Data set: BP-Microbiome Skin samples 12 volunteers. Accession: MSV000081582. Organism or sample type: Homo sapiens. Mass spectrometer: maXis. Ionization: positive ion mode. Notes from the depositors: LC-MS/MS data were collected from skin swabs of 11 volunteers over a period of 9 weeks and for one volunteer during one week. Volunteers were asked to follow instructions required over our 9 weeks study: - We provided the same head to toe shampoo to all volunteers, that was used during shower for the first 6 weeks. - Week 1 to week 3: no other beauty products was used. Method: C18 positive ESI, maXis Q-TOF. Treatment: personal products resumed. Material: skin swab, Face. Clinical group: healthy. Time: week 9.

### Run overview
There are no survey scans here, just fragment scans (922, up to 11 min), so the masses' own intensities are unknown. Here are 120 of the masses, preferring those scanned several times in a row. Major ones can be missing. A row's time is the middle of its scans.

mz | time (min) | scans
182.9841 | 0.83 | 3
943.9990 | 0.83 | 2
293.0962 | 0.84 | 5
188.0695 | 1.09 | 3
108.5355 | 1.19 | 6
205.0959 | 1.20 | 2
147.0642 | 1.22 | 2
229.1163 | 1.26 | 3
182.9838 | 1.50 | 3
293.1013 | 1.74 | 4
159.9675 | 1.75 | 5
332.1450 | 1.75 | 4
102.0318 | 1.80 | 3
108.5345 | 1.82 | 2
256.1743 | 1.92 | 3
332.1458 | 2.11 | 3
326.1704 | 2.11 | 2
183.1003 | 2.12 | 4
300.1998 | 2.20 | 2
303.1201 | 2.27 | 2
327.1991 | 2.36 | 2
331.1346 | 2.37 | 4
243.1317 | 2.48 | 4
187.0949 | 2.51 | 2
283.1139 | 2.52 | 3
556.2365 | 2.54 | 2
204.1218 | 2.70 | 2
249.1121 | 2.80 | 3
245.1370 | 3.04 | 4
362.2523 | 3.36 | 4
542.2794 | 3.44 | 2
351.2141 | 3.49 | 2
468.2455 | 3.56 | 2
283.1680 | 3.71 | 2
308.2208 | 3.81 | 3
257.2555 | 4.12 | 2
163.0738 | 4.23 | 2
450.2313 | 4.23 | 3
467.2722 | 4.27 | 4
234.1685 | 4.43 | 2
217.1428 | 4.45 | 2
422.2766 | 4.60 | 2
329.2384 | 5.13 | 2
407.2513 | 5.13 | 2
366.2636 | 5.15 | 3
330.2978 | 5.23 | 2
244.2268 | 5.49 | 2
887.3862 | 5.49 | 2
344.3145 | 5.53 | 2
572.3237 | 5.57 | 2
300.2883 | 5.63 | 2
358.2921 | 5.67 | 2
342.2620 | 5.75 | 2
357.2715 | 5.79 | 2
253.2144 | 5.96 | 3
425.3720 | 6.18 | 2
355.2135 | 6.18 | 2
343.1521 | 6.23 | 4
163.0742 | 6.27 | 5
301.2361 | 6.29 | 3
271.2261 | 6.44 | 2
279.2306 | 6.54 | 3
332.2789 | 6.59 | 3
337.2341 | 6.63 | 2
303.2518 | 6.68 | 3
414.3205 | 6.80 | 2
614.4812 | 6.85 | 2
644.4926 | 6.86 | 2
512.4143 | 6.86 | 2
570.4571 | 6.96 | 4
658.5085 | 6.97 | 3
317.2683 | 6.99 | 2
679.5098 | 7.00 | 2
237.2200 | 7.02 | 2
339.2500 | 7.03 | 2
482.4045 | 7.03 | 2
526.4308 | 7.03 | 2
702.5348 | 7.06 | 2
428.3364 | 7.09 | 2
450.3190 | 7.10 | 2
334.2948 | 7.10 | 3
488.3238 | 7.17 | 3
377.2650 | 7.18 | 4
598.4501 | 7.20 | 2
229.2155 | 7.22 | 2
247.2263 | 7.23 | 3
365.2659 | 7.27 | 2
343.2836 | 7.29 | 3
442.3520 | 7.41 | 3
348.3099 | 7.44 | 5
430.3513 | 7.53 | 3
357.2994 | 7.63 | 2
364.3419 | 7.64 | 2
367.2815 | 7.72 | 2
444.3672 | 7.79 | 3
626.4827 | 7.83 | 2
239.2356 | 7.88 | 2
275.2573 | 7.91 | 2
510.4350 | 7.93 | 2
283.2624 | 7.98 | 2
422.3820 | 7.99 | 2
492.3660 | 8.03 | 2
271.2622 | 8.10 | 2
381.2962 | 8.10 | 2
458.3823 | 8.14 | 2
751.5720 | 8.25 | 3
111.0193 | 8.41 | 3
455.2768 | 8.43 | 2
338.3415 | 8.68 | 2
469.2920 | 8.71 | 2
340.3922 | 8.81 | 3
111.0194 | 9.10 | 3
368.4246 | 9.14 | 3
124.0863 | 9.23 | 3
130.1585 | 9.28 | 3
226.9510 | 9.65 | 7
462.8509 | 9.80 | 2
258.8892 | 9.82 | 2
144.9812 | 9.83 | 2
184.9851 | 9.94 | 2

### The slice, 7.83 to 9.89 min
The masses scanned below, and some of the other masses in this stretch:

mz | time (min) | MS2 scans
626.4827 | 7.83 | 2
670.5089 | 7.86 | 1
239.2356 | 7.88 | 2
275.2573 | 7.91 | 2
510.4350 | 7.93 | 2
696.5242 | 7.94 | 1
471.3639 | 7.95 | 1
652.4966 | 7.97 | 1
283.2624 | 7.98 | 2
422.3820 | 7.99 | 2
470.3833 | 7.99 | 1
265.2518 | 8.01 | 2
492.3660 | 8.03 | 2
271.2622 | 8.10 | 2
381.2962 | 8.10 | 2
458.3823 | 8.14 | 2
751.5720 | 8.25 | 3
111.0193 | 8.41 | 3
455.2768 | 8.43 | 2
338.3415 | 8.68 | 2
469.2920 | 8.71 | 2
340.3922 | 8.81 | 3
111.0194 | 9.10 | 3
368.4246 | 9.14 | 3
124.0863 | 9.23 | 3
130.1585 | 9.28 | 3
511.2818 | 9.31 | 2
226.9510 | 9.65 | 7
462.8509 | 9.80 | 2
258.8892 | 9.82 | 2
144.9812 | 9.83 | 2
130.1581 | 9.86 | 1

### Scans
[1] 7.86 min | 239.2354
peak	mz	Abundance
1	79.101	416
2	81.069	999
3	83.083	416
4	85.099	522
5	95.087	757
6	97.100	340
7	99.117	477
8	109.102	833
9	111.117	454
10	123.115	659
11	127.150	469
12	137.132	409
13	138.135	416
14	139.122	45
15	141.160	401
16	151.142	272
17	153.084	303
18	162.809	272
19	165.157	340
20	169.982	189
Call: By mass alone: 111.117 C8H15+, 99.117 C7H15+, 97.100 C7H13+. Formula: undetermined. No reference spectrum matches.

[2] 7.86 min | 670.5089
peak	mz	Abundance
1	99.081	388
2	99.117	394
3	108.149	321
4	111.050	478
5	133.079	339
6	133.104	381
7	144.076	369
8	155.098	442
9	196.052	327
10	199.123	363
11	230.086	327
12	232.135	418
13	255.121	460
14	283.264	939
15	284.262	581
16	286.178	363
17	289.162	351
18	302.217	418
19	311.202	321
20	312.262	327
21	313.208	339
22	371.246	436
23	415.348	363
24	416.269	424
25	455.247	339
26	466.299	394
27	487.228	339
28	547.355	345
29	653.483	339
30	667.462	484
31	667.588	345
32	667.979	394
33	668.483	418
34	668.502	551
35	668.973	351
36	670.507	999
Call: The ion is C34H72NO11+. This scan alone may not settle the call. Much of the strong signal is not assigned to this ion.

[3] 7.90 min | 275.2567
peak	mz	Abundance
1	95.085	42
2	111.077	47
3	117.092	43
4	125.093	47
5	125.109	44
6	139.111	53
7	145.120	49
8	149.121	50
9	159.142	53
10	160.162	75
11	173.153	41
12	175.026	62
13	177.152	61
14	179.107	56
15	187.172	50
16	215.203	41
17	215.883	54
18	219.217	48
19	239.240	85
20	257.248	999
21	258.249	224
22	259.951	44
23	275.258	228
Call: Likely formula C16H34O3 ([M+H]+, ion C16H35O3+). This scan alone may not settle the call.
Peak assignments:
95.085 C7H11+
117.092 C6H13O2+
139.111 C9H15O+
173.153 C10H21O2+
257.248 C16H33O2+ (loss of H2O)
275.258 precursor

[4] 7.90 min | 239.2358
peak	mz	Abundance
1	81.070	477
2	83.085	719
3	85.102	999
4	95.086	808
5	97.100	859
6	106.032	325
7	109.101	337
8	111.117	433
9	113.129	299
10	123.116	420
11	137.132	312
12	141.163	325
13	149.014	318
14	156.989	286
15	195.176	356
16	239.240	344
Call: The ion is C16H31O+. Likely class: Fatty Acyls.
Peak assignments:
81.070 C6H9+
83.085 C6H11+
85.102 C6H13+
95.086 C7H11+
97.100 C7H13+
109.101 C8H13+
111.117 C8H15+
123.116 C9H15+
137.132 C10H17+
141.163 C10H21+ (loss of C6H10O)
195.176 C13H23O+ (loss of C3H8)
239.240 precursor

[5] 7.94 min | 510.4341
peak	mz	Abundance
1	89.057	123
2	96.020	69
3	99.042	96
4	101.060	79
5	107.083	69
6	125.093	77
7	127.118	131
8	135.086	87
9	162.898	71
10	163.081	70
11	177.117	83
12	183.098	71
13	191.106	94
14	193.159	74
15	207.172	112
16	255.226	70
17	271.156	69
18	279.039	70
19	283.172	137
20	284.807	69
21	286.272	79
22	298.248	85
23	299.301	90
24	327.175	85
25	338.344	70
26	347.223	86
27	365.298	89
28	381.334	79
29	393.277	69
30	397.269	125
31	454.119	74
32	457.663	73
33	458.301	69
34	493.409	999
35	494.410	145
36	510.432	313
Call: [M+NH4]+ of C27H56O7; a weak lead is CCCCCCCCCCCCCCCOCCOCCOCCOCCOCCOCCO or something close to it. Likely class: Organooxygen compounds. This scan alone may not settle the call.
Peak assignments:
101.060 C5H9O2+
191.106 C12H15O2+
193.159 C13H21O+
381.334 C24H45O3+
493.409 C27H57O7+ (loss of NH3)
510.432 precursor

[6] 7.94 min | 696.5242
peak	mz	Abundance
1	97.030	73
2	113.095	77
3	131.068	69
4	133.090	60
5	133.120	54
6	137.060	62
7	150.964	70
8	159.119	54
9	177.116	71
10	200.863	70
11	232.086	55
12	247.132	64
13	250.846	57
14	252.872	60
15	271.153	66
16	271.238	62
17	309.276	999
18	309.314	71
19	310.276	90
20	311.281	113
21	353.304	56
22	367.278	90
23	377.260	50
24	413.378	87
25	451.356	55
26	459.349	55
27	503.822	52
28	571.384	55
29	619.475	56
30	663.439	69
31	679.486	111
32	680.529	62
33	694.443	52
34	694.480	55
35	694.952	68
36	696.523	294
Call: [M+NH4]+ of C36H70O11; a weak lead is CCCCCCCCC=CCCCCCCCC(=O)OCCOCCOCCOCCOCCOCCOCCOCCOCCO or something close to it. Likely class: Fatty Acyls. This scan alone may not settle the call.
Peak assignments:
113.095 C7H13O+
137.060 C8H9O2+
247.132 C15H19O3+
271.153 C14H23O5+
309.276 C20H37O2+
309.314 C21H41O+
353.304 C22H41O3+
619.475 C34H67O9+ (loss of C2H7NO2)
696.523 precursor

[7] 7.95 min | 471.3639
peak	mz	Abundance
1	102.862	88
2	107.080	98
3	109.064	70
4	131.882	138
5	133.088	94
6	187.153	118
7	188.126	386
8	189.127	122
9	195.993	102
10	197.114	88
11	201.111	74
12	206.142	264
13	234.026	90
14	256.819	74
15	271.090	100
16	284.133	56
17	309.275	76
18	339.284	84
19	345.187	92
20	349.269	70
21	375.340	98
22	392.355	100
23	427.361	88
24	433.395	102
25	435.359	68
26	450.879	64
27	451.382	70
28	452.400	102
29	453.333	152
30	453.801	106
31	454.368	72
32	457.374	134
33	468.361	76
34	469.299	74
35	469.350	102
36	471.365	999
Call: Ion formula probably C25H52NaO6+. Another ion of the same compound would help confirm this. Much of the strong signal is not assigned to this ion.

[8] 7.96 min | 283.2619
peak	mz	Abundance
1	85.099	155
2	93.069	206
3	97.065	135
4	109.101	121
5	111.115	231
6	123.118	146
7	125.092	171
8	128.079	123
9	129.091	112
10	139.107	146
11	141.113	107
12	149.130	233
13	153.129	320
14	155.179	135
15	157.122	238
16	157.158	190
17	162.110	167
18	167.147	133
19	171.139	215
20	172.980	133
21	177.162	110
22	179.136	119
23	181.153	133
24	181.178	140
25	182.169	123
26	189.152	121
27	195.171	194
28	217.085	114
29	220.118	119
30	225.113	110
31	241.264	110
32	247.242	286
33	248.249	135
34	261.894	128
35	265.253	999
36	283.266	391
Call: The ion is C18H35O2+. Possibly formed in the source.
Peak assignments:
93.069 C7H9+
97.065 C6H9O+
109.101 C8H13+
123.118 C9H15+
129.091 C7H13O2+
153.129 C10H17O+
155.179 C11H23+
157.122 C9H17O2+
157.158 C10H21O+
171.139 C10H19O2+
247.242 C18H31+ (loss of 2 H2O)
265.253 C18H33O+ (loss of H2O)
283.266 precursor

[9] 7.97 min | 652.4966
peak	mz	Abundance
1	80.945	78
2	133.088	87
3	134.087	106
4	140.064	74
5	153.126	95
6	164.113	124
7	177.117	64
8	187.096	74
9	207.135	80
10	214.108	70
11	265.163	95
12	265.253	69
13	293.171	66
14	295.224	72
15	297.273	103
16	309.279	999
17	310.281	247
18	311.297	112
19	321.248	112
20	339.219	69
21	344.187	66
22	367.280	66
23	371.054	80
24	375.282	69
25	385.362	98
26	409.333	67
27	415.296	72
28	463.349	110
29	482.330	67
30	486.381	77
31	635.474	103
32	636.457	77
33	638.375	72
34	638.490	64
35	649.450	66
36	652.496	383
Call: [M+NH4]+ of C34H66O10; a weak lead is CCCCCCCCC=CCCCCCCCC(=O)OCCOCCOCCOCCOCCOCCOCCOCCO or something close to it. Likely class: Fatty Acyls. This scan alone may not settle the call.
Peak assignments:
153.126 C10H17O+
187.096 C9H15O4+
214.108 C10H16NO4+
265.163 C12H25O6+
265.253 C18H33O+
295.224 C18H31O3+
309.279 C20H37O2+
482.330 C23H48NO9+
635.474 C34H67O10+ (loss of NH3)
652.496 precursor

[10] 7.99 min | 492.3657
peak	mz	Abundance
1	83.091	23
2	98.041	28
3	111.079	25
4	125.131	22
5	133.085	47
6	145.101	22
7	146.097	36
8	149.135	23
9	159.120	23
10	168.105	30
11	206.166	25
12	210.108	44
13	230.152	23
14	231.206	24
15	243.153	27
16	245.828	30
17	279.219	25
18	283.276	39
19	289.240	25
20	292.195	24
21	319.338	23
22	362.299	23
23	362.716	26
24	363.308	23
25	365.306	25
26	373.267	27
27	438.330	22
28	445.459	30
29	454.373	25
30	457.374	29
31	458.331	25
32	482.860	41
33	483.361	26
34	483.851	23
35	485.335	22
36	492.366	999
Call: The ion is C27H51NNaO5+. Another ion of the same compound would help confirm this.

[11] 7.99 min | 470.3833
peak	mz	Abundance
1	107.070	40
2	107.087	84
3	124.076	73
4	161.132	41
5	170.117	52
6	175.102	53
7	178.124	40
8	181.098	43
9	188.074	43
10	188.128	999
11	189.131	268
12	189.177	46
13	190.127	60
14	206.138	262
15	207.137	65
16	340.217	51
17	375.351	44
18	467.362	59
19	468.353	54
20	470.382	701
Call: Likely formula C27H51NO5 ([M+H]+, ion C27H52NO5+). Likely class: Fatty Acyls. This scan alone may not settle the call.
Peak assignments:
107.070 C4H11O3+
107.087 C8H11+
124.076 C7H10NO+
161.132 C12H17+
170.117 C9H16NO2+
188.128 C9H18NO3+
206.138 C9H20NO4+
207.137 C13H19O2+
470.382 precursor

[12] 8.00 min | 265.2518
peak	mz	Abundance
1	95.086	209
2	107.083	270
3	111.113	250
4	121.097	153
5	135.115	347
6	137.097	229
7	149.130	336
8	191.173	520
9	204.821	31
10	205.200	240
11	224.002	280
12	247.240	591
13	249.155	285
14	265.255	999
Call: Ion formula probably C18H33O+. Possibly formed in the source.

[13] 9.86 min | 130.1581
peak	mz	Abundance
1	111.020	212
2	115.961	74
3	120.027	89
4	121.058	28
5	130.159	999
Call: Ion formula probably C8H20N+.

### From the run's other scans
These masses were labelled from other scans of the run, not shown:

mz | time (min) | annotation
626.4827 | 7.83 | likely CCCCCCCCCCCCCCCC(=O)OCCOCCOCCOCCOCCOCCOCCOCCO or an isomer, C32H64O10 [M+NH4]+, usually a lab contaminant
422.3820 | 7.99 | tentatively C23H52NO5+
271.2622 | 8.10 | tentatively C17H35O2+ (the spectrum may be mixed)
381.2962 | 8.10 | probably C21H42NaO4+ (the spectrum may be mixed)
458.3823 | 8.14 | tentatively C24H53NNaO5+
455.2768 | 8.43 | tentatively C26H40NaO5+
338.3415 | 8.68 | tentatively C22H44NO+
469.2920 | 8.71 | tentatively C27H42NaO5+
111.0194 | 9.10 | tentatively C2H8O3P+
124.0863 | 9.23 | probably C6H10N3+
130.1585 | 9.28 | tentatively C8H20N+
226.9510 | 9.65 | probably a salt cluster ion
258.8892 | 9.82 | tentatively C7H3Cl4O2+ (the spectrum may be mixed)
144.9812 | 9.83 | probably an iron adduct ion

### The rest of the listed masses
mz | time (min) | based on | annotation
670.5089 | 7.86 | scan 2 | probably C34H72NO11+ (the spectrum may be mixed)
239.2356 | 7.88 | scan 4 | C16H31O+
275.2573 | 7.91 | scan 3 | probably C16H34O3 [M+H]+
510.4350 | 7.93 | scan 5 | tentatively CCCCCCCCCCCCCCCOCCOCCOCCOCCOCCOCCO or an isomer, C27H56O7 [M+NH4]+, usually a lab contaminant
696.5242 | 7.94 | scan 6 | tentatively CCCCCCCCC=CCCCCCCCC(=O)OCCOCCOCCOCCOCCOCCOCCOCCOCCO or an isomer, C36H70O11 [M+NH4]+, usually a lab contaminant
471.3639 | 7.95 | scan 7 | tentatively C25H52NaO6+ (the spectrum may be mixed)
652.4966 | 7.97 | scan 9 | tentatively CCCCCCCCC=CCCCCCCCC(=O)OCCOCCOCCOCCOCCOCCOCCOCCO or an isomer, C34H66O10 [M+NH4]+, usually a lab contaminant
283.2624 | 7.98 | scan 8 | C18H35O2+
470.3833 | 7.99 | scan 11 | probably C27H51NO5 [M+H]+
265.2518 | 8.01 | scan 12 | tentatively C18H33O+
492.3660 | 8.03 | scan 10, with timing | probably [M+Na]+ of the molecule that gives 470.3833 (C27H51NO5)
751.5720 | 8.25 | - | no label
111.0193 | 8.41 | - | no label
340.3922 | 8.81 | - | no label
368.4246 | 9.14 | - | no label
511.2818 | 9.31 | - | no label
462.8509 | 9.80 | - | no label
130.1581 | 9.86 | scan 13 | tentatively C8H20N+

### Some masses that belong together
- At 7.99 min, 2 masses probably come from one molecule, C27H51NO5: 470.3833 [M+H]+ and 492.3660 [M+Na]+.